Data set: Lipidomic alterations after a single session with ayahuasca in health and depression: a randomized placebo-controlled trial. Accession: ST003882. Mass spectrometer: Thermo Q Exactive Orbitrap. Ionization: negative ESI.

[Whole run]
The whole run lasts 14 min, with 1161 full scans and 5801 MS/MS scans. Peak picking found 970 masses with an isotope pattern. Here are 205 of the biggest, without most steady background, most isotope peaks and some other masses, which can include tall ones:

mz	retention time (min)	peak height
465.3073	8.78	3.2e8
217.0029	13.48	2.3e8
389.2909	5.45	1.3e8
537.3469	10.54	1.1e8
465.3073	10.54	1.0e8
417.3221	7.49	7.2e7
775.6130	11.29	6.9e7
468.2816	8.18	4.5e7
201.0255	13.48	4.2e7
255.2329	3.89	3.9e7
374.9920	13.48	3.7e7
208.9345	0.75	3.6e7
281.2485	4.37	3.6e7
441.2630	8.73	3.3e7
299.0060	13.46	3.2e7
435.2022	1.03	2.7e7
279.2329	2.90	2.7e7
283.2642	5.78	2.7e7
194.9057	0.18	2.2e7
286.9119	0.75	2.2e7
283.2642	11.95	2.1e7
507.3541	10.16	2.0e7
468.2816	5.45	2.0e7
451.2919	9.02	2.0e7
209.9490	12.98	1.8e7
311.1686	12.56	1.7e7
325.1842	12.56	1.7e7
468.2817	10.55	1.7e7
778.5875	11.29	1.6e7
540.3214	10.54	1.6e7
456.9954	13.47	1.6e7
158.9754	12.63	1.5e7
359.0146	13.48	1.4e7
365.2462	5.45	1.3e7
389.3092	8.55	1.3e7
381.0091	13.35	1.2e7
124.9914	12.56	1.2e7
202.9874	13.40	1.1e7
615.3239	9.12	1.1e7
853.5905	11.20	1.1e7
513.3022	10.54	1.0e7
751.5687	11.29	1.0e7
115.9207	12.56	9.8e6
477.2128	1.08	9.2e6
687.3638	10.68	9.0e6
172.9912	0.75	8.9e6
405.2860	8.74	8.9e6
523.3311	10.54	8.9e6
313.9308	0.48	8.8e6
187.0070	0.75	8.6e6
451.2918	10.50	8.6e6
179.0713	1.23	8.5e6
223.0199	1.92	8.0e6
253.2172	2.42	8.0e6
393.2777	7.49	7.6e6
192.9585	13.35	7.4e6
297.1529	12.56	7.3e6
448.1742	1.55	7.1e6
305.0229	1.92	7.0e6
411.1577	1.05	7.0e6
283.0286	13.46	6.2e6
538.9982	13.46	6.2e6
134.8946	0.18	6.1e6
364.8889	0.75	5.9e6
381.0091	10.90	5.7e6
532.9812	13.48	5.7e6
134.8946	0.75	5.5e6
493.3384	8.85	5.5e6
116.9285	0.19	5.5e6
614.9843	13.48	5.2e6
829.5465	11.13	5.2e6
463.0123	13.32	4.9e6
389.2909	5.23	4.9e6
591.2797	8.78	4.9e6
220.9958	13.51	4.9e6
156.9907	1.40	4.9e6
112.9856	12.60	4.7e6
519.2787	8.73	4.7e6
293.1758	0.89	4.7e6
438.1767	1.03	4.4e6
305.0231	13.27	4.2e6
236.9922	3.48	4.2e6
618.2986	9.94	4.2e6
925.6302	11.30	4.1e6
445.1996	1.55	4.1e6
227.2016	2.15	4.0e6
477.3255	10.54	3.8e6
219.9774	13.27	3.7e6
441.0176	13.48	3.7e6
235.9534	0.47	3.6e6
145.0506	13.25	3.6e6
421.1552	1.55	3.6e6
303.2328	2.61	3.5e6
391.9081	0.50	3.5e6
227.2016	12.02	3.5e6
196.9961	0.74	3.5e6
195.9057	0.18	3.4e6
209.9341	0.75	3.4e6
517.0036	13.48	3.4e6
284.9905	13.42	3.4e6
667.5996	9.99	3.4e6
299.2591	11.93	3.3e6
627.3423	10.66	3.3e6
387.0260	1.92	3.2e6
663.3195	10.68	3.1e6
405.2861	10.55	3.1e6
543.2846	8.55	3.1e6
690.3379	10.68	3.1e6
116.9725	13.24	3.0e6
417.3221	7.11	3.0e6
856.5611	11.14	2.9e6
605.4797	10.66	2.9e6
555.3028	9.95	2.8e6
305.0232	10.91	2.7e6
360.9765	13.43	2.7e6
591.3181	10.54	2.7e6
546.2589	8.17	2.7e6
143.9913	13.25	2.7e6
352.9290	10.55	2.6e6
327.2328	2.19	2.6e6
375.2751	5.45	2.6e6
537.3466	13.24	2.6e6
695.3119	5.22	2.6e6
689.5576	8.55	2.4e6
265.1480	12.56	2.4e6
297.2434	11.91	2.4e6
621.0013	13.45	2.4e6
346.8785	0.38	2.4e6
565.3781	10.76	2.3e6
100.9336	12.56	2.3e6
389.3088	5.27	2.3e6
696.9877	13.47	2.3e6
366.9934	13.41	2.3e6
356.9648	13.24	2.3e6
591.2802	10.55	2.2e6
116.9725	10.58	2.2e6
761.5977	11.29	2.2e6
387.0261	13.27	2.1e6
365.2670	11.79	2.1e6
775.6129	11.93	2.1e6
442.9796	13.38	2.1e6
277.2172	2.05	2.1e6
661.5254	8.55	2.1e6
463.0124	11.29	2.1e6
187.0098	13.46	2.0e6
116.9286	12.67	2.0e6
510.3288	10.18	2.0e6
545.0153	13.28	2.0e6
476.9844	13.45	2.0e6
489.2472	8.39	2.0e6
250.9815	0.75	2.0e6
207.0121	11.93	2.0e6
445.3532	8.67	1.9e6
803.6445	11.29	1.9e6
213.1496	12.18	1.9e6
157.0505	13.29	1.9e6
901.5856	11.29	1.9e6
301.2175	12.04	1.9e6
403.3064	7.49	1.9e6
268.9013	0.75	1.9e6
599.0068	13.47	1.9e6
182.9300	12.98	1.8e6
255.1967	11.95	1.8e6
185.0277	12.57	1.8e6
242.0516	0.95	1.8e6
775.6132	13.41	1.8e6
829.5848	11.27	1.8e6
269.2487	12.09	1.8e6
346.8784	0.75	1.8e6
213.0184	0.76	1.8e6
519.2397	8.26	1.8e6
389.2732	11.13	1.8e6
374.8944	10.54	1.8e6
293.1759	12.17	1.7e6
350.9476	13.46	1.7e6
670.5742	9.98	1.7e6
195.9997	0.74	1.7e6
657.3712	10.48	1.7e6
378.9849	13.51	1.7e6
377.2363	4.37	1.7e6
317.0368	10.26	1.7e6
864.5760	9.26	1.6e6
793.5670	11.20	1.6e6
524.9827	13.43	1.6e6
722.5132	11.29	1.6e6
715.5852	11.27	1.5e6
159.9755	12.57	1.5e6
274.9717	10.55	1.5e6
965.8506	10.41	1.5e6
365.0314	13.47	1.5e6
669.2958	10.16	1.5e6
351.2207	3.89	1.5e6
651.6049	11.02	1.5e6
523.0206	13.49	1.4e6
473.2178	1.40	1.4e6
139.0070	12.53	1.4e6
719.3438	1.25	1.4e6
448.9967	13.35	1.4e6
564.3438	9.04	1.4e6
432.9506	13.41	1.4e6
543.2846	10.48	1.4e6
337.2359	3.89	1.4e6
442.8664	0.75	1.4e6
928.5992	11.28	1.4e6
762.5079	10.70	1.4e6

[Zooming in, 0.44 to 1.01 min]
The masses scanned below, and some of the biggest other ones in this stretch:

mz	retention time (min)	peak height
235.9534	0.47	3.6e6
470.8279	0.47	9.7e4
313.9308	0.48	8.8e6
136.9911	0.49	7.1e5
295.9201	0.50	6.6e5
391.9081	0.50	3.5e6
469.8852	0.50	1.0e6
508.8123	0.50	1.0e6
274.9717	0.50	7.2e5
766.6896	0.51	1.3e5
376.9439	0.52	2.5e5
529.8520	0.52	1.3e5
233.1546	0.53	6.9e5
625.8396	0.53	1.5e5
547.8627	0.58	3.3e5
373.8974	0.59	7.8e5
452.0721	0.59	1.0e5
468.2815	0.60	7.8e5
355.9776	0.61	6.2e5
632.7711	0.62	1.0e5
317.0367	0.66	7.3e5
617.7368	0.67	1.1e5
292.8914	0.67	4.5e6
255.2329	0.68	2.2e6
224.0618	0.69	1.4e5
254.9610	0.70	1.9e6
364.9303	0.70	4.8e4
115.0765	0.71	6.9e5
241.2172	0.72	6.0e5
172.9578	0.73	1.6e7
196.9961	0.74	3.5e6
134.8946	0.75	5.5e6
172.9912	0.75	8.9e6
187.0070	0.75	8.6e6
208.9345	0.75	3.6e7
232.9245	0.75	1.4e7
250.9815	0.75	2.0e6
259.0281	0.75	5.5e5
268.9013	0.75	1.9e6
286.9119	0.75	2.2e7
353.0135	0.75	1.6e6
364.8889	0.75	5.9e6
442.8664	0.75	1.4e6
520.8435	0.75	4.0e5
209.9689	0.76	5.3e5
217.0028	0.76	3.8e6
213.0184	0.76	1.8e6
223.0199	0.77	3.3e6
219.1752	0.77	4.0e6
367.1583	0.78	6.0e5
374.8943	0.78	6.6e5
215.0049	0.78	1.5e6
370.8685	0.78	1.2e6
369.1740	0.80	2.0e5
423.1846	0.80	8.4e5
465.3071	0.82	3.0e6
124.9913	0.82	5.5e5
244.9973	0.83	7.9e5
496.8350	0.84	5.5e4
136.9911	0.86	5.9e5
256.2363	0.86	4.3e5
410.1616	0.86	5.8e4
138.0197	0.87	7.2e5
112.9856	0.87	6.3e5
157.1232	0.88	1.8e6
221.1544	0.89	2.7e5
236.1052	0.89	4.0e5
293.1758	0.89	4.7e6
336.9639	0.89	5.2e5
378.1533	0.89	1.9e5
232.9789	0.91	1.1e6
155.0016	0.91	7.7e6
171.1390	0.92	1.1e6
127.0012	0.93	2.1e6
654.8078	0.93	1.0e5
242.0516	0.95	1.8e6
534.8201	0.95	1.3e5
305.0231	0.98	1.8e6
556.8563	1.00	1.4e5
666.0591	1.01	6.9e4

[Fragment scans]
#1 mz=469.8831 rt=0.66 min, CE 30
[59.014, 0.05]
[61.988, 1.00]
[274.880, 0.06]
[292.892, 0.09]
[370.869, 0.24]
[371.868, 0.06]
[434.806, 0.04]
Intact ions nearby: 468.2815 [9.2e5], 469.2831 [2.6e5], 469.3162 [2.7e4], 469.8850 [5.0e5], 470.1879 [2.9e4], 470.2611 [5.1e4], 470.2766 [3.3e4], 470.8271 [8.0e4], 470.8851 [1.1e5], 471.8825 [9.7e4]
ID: Reads as inorganic or metal-containing ion. Confidence 0.80.

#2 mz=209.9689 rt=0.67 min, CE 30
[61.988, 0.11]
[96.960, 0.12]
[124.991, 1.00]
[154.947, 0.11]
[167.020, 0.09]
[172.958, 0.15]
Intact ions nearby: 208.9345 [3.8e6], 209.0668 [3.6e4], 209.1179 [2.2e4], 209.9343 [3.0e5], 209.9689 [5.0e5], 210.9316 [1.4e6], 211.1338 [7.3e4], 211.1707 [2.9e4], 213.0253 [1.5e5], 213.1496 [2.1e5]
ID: Reads as inorganic or metal-containing ion. This scan alone may not settle the call. Confidence 0.78.

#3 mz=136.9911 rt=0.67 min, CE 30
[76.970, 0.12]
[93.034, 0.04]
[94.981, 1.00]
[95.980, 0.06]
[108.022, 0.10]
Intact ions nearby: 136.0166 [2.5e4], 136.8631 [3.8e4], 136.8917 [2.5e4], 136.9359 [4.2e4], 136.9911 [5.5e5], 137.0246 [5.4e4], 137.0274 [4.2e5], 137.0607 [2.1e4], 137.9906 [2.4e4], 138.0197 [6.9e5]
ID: Reads as inorganic or metal-containing ion. Confidence 0.80. The spectrum may be mixed.

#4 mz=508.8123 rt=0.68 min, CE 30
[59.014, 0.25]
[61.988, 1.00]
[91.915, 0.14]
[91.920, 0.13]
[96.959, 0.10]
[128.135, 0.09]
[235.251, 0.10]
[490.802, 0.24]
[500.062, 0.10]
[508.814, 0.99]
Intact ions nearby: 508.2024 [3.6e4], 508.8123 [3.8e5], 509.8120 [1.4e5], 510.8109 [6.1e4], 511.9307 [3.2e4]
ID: Reads as inorganic or metal-containing ion. This scan alone may not settle the call. Confidence 0.78.

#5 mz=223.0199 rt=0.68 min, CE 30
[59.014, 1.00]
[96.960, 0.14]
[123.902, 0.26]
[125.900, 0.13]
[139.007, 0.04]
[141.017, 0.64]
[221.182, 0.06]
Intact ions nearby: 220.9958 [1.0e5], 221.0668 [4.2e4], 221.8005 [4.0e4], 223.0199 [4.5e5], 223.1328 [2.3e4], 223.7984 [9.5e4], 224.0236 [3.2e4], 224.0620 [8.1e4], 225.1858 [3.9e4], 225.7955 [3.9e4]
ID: Likely salt cluster ion: C6H9O6Na2-. Confidence 0.97.

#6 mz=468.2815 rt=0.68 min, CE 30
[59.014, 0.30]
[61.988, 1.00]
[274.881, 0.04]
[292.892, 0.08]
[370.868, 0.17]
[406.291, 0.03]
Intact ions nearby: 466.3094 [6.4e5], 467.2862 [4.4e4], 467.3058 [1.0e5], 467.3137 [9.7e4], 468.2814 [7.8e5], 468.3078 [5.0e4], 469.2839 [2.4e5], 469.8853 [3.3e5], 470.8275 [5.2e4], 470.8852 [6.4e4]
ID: Small ions: 59.014 C2H3O2-. Tentative formulas, best first: C21H42NO10- 0.84.

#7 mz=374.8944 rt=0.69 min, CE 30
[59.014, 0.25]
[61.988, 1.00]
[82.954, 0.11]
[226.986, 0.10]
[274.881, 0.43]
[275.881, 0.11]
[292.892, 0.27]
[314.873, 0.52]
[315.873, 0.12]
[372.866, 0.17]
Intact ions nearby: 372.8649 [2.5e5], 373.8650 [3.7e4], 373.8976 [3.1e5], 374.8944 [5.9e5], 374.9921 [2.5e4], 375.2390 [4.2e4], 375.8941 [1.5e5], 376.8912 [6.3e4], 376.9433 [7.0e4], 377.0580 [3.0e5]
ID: Reads as inorganic or metal-containing ion. Confidence 0.80.

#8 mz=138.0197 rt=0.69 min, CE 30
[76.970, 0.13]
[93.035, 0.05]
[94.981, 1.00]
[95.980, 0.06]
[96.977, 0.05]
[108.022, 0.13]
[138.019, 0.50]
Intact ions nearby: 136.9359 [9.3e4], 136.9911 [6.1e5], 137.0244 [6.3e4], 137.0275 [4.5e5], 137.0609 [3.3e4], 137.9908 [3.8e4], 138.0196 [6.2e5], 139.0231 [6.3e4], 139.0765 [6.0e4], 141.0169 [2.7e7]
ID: Ion formula C6H4NO3-; adduct and structure open. Much of the strong signal is not assigned to this ion.

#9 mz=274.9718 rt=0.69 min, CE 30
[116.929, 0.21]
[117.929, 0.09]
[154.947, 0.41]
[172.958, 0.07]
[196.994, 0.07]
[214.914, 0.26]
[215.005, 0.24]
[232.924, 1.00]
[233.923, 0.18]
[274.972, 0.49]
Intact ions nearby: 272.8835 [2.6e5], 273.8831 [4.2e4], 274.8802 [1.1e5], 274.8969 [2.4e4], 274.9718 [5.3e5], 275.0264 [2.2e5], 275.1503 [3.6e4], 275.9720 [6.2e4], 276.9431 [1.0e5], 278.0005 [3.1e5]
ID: Reads as inorganic or metal-containing ion. Confidence 0.80.

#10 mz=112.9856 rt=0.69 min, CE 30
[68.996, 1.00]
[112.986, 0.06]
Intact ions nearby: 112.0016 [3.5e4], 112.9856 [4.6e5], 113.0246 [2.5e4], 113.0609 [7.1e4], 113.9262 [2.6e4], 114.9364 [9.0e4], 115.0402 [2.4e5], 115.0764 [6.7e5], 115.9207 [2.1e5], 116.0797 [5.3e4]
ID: [M-H]- of C2HF3O2; best candidate, uncertain: Trifluoroacetic acid, O=C(O)C(F)(F)F. Confidence 0.69. Likely class: Carboxylic acids and derivatives.
Annotated peaks: 68.996 CF3- (CO2 lost); 112.986 C2F3O2- (precursor)
Chance of each structure for C2HF3O2 [M-H]-: Trifluoroacetic acid, O=C(O)C(F)(F)F 0.69; not listed 0.31

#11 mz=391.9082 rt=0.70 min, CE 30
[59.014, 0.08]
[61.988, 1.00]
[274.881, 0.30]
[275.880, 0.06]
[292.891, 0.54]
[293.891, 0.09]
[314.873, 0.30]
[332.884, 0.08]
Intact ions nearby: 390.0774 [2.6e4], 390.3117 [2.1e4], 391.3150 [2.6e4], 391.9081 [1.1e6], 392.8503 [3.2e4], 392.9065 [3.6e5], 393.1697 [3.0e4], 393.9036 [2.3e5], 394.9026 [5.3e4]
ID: Reads as inorganic or metal-containing ion. Confidence 0.80.

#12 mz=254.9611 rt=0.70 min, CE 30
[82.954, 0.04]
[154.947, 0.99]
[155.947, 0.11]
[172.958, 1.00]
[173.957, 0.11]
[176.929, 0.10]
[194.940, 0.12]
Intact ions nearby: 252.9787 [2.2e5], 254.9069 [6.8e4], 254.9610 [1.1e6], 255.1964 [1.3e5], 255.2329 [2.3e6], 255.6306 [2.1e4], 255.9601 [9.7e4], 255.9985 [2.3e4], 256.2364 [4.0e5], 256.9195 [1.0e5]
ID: Reads as inorganic or metal-containing ion. Confidence 0.80. The spectrum may be mixed.

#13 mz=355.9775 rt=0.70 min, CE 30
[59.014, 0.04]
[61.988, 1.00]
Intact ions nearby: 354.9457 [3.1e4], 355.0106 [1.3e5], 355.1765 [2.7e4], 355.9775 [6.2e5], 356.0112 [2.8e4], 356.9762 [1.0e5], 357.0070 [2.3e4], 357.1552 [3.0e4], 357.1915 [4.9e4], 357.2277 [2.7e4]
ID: Tentative formulas, best first: C13H11BrNO6- 0.14.

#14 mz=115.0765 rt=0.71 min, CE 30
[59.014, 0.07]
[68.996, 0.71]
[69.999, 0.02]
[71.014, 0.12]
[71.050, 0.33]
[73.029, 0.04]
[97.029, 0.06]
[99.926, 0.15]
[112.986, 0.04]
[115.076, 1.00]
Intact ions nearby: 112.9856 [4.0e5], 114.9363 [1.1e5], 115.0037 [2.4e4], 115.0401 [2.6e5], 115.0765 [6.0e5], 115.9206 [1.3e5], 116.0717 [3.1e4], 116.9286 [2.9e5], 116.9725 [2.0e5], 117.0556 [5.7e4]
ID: C6H11O2-; most likely C6H12O2 as [M-H]-. No structure assigned.

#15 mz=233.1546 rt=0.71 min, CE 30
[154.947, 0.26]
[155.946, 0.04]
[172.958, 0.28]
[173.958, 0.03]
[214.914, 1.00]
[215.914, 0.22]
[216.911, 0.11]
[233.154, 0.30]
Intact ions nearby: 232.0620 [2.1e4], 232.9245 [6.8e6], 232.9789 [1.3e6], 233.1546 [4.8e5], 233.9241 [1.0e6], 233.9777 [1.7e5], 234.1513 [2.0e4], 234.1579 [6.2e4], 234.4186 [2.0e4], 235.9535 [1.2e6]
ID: Reads as inorganic or metal-containing ion. Confidence 0.80. The spectrum may be mixed.

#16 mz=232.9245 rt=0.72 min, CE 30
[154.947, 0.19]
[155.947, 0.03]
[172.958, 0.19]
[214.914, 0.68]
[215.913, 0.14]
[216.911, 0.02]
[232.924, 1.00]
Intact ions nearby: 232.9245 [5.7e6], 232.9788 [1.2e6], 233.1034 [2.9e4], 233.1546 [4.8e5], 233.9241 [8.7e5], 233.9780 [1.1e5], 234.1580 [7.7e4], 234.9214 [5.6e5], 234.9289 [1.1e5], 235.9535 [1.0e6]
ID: Reads as inorganic or metal-containing ion. Confidence 0.80.

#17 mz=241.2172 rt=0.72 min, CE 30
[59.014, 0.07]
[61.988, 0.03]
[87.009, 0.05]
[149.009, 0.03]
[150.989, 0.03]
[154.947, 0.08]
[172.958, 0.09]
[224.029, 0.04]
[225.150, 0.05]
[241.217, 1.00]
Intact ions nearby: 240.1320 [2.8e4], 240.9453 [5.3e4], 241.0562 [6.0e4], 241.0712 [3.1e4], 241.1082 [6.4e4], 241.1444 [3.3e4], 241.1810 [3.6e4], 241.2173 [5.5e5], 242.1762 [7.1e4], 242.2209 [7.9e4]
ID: Tentative composition C15H29O2-.

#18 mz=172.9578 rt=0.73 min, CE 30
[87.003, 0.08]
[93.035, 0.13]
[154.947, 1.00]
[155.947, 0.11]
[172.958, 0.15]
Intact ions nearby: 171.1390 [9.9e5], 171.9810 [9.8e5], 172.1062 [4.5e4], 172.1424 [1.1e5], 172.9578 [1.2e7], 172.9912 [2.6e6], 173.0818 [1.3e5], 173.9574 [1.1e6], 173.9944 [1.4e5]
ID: Precursor loses H2O to 154.947. Tentative formulas, best first: C5H2ClN2OS- 0.29.

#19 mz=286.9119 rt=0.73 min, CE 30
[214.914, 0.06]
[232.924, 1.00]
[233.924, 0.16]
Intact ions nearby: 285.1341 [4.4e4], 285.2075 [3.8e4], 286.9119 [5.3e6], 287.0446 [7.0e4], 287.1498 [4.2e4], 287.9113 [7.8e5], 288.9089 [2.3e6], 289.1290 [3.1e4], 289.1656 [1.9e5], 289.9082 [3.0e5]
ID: Reads as inorganic or metal-containing ion. Confidence 0.80.

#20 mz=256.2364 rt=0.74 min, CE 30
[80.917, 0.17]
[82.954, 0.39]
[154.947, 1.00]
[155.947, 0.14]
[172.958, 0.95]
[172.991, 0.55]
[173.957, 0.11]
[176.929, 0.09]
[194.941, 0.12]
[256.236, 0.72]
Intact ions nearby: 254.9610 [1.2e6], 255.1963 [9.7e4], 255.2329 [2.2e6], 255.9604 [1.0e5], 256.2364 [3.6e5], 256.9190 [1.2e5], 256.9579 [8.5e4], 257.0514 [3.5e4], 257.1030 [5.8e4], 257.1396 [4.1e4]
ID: Ion formula C16H31O2-; adduct and structure open. The selected precursor is its M+1 isotope peak.

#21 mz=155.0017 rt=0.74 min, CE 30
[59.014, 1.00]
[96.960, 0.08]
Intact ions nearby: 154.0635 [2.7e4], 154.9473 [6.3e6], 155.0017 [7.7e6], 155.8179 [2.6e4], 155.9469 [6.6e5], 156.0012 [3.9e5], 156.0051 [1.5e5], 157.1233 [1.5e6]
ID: Tentative formulas, best first: C3H7O5S- 0.87. Top candidate: [M-H]- of C3H8O5S. Assuming C3H7O5S-: peaks explained: 96.960 HO4S-, 59.014 C2H3O2-.

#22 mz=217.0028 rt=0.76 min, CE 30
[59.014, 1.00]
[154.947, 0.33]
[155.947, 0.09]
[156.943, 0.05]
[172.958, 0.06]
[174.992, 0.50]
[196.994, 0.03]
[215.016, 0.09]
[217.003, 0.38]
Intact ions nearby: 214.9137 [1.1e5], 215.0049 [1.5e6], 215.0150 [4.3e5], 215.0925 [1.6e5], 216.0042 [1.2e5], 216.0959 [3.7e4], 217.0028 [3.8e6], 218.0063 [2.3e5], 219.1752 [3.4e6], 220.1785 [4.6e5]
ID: Precursor loses C2H2O to 174.992. Small ions: 59.014 C2H3O2-.

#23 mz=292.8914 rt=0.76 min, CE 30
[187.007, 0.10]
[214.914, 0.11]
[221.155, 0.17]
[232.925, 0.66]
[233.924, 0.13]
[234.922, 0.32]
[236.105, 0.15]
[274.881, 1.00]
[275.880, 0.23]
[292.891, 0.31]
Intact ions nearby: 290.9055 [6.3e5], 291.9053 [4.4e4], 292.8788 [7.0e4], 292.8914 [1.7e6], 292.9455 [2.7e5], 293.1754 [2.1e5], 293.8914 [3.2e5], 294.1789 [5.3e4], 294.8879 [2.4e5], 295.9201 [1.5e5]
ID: Reads as inorganic or metal-containing ion. Confidence 0.80.

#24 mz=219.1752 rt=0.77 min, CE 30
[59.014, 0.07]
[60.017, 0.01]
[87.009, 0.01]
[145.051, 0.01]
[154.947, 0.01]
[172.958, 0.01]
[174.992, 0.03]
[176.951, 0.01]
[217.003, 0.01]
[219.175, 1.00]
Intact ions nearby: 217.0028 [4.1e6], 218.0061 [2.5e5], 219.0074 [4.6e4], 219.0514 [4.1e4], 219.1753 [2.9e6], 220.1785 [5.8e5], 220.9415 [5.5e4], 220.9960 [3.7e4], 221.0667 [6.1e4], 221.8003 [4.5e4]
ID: Unassigned.

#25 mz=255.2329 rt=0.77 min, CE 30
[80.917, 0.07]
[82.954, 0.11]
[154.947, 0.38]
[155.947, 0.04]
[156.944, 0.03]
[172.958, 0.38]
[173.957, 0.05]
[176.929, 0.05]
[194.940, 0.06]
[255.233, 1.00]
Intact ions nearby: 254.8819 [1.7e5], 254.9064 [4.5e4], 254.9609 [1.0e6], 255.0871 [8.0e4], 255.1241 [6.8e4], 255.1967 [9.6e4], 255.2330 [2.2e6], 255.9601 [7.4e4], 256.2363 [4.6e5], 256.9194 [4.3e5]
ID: C16H31O2-; most likely C16H32O2 as [M-H]-. No structure assigned.

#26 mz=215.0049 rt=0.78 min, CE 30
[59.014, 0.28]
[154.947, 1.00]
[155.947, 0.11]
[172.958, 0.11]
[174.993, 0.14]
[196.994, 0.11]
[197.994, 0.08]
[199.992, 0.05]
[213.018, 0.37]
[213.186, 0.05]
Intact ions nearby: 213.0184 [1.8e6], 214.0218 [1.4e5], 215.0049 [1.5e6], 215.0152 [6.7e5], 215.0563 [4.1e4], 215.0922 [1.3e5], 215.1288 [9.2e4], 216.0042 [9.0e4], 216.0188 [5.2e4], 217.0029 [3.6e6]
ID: Precursor loses H2O to 196.994, C3H6 to 172.958.

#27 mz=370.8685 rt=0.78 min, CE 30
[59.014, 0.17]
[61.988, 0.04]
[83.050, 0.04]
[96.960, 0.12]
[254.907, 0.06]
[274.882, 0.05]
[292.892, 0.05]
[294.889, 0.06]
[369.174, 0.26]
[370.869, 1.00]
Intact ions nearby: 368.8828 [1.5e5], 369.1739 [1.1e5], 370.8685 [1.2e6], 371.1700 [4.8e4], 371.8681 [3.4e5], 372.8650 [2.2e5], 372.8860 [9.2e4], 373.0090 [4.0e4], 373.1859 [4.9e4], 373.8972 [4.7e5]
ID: Likely salt cluster ion: C2H4N2O10Cl2Na2K-. This scan alone may not settle the call. Confidence 0.77.

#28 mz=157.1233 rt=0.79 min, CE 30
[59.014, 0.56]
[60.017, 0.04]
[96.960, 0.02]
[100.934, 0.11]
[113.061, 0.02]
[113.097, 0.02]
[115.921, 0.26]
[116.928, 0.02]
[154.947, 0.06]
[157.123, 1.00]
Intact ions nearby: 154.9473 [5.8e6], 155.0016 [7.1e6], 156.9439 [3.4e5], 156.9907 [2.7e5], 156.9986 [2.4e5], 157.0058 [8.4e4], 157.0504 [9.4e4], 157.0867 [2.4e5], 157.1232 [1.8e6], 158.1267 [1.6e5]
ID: C9H17O2-; most likely C9H18O2 as [M-H]-. No structure assigned. Confidence 0.75.
Annotated peaks: 59.014 C2H3O2- (C7H14 lost); 113.061 C6H9O2- (C3H8 lost); 157.123 C9H17O2- (precursor)

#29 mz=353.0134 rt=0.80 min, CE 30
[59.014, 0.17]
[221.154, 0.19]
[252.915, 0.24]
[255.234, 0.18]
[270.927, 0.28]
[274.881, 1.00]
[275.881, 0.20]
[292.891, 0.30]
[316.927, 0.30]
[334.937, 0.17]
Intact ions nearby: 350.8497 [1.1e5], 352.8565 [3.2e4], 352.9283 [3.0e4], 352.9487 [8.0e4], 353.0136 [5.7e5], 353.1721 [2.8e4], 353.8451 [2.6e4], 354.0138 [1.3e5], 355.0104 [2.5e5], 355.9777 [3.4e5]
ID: Reads as inorganic or metal-containing ion. Confidence 0.80.

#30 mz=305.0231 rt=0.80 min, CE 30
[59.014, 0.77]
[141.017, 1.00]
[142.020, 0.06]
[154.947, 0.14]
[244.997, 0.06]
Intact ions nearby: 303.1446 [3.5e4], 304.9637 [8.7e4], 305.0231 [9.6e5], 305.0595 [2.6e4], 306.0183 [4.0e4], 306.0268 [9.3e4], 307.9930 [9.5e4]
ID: Likely salt cluster ion: C8H12O8Na3-. Confidence 0.97.

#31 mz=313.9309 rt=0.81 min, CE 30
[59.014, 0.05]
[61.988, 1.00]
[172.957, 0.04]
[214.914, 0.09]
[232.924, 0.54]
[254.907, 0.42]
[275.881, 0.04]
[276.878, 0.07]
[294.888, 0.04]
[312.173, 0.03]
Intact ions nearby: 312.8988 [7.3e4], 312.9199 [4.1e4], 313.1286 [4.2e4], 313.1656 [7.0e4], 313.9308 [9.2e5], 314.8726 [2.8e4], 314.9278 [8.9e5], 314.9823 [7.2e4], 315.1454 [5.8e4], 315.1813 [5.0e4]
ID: Reads as inorganic or metal-containing ion. Confidence 0.80.

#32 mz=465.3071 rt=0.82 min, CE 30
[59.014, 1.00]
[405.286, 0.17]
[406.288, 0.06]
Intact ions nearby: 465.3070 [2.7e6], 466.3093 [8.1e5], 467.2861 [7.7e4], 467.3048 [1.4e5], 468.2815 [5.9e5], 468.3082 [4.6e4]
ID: Precursor loses C2H4O2 to 405.286. Tentative formulas, best first: C23H45O9- 0.82. Assuming C23H45O9-: peaks explained: 405.286 C21H41O7-, 59.014 C2H3O2-.

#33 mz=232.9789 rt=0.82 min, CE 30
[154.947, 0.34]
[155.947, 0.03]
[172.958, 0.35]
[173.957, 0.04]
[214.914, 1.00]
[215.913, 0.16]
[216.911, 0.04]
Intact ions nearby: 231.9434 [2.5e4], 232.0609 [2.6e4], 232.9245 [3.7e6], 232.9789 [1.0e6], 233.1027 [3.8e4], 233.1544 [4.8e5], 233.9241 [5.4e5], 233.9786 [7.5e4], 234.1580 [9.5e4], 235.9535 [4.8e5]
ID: Reads as inorganic or metal-containing ion. Confidence 0.80. The spectrum may be mixed.

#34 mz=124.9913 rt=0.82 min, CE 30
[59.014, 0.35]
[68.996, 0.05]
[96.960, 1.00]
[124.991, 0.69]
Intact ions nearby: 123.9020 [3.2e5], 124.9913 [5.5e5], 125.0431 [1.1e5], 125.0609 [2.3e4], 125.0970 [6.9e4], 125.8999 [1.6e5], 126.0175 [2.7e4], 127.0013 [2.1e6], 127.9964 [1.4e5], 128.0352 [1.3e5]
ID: [M-H]- of C2H6O4S, probably Ethyl sulfate, CCOS(=O)(=O)O. Confidence 0.88. Likely class: Organic sulfuric acids and derivatives.
Annotated peaks: 59.014 C2H3O2- (H2O2S lost); 96.960 HO4S- hydrogen sulfate; 124.991 C2H5O4S- (precursor)
Chance of each structure for C2H6O4S [M-H]-: Ethyl sulfate, CCOS(=O)(=O)O 0.88; not listed 0.12

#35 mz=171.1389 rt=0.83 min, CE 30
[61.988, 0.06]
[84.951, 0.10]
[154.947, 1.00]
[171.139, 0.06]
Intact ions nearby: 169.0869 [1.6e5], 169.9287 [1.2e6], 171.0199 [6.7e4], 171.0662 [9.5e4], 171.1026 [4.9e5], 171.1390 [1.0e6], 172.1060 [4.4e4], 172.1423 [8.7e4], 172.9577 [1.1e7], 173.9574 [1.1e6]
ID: C10H19O2-; most likely C10H20O2 as [M-H]-. No structure assigned. Much of the strong signal is not assigned to this ion.

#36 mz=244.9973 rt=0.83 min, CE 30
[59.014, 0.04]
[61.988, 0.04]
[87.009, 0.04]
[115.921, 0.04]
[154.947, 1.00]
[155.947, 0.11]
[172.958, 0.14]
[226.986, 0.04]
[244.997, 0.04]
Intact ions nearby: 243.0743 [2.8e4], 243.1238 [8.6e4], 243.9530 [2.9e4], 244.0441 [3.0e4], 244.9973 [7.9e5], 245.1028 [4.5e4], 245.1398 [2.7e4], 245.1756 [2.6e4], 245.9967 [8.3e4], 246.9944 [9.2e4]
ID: Reads as inorganic or metal-containing ion. Confidence 0.80.

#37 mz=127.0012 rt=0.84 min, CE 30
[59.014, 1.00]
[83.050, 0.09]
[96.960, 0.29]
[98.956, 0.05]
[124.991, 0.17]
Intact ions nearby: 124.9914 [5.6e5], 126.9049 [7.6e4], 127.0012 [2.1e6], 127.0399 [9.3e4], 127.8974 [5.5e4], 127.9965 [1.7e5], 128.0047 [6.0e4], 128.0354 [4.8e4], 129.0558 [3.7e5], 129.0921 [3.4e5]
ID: Small ions: 59.014 C2H3O2-.

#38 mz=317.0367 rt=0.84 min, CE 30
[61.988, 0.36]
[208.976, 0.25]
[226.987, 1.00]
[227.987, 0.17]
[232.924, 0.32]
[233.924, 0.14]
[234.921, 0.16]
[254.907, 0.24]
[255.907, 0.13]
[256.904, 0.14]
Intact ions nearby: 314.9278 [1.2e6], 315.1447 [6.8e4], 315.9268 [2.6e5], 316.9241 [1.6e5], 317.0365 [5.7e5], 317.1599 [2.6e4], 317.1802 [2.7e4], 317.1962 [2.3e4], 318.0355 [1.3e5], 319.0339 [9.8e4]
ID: Reads as inorganic or metal-containing ion. Confidence 0.80.

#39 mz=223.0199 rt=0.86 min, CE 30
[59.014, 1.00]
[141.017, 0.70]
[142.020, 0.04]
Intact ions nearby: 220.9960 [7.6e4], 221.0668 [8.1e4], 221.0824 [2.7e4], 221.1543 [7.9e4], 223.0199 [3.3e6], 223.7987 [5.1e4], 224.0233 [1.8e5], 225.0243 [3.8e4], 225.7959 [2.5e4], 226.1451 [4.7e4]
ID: Likely salt cluster ion: C6H9O6Na2-. Confidence 0.97.

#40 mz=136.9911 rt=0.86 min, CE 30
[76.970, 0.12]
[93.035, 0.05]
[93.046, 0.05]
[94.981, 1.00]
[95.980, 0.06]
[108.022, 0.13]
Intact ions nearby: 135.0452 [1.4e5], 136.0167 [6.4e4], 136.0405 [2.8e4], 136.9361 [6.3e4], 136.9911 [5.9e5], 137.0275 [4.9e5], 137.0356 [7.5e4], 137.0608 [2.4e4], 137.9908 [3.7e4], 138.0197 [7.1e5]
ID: Reads as inorganic or metal-containing ion. Confidence 0.80. The spectrum may be mixed.

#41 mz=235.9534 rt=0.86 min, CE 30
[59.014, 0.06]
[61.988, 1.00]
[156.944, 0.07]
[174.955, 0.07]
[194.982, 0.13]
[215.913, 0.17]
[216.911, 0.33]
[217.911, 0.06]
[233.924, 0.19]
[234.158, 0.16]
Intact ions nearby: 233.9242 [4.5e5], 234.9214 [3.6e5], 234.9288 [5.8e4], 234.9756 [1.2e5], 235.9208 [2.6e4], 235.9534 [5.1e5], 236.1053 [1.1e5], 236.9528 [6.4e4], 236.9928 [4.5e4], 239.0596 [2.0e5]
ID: Reads as inorganic or metal-containing ion. Confidence 0.80.

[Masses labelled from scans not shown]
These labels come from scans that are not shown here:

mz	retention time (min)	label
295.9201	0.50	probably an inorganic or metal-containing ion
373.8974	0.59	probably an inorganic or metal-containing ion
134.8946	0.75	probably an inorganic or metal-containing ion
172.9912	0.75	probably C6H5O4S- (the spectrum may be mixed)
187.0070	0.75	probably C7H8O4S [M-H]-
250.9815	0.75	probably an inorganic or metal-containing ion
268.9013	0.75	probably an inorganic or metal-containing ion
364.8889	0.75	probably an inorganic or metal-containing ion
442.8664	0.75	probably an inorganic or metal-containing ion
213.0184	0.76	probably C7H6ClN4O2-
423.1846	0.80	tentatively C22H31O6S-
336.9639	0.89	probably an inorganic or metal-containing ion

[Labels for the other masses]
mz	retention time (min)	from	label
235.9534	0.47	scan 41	probably an inorganic or metal-containing ion
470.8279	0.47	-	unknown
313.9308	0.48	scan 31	probably an inorganic or metal-containing ion
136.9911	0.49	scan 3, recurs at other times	probably an inorganic or metal-containing ion (perhaps background, or a peak's tail)
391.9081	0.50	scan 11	probably an inorganic or metal-containing ion
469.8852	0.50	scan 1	probably an inorganic or metal-containing ion
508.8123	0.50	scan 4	probably an inorganic or metal-containing ion
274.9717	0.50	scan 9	probably an inorganic or metal-containing ion
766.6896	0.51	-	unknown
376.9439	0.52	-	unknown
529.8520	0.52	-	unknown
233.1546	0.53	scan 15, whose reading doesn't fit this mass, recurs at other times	unknown (perhaps background, or a peak's tail)
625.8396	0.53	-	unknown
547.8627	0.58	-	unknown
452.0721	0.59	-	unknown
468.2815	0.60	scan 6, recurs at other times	unknown (perhaps background, or a peak's tail)
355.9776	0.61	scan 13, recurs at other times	unknown (perhaps background, or a peak's tail)
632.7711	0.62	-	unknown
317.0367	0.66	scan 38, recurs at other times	probably an inorganic or metal-containing ion (perhaps background, or a peak's tail)
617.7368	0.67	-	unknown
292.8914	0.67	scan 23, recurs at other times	probably an inorganic or metal-containing ion (perhaps background, or a peak's tail)
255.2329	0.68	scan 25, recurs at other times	probably C16H32O2 [M-H]- (perhaps background, or a peak's tail)
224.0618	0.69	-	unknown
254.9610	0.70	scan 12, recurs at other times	probably an inorganic or metal-containing ion (perhaps background, or a peak's tail)
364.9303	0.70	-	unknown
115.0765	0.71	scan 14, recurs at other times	probably C6H12O2 [M-H]- (perhaps background, or a peak's tail)
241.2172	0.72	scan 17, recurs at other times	tentatively C15H29O2- (perhaps background, or a peak's tail)
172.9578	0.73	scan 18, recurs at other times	unknown (perhaps background, or a peak's tail)
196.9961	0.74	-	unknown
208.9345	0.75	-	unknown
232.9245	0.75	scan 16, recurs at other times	probably an inorganic or metal-containing ion (perhaps background, or a peak's tail)
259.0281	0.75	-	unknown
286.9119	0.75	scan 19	probably an inorganic or metal-containing ion
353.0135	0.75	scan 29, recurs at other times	probably an inorganic or metal-containing ion (perhaps background, or a peak's tail)
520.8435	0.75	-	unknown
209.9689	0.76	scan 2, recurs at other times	probably an inorganic or metal-containing ion (perhaps background, or a peak's tail)
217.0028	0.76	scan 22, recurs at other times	unknown (perhaps background, or a peak's tail)
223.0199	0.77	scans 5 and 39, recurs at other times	probably a salt cluster ion (perhaps background, or a peak's tail)
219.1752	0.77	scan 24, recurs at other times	unknown (perhaps background, or a peak's tail)
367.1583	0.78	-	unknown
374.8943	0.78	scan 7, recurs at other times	probably an inorganic or metal-containing ion (perhaps background, or a peak's tail)
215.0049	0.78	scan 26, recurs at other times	unknown (perhaps background, or a peak's tail)
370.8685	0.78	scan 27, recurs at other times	probably a salt cluster ion (perhaps background, or a peak's tail)
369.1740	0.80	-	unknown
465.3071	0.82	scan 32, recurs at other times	unknown (perhaps background, or a peak's tail)
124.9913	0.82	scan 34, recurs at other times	likely Ethyl sulfate, C2H6O4S [M-H]- (perhaps background, or a peak's tail)
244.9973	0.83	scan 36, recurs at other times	probably an inorganic or metal-containing ion (perhaps background, or a peak's tail)
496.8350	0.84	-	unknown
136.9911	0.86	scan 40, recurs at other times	probably an inorganic or metal-containing ion (perhaps background, or a peak's tail)
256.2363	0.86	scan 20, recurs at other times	perhaps an isotope peak of C16H31O2- (perhaps background, or a peak's tail)
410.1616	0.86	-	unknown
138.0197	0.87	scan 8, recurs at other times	probably C6H4NO3- (the spectrum may be mixed) (perhaps background, or a peak's tail)
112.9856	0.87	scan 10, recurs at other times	tentatively Trifluoroacetic acid, C2HF3O2 [M-H]-, usually a lab contaminant (perhaps background, or a peak's tail)
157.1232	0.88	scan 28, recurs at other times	probably C9H18O2 [M-H]- (perhaps background, or a peak's tail)
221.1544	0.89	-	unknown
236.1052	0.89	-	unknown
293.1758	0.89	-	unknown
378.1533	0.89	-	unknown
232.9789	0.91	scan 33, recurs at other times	probably an inorganic or metal-containing ion (perhaps background, or a peak's tail)
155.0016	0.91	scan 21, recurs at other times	unknown (perhaps background, or a peak's tail)
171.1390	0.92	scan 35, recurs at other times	probably C10H20O2 [M-H]- (the spectrum may be mixed) (perhaps background, or a peak's tail)
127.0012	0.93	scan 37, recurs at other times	unknown (perhaps background, or a peak's tail)
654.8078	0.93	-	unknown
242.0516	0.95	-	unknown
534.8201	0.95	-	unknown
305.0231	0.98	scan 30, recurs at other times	probably a salt cluster ion (perhaps background, or a peak's tail)
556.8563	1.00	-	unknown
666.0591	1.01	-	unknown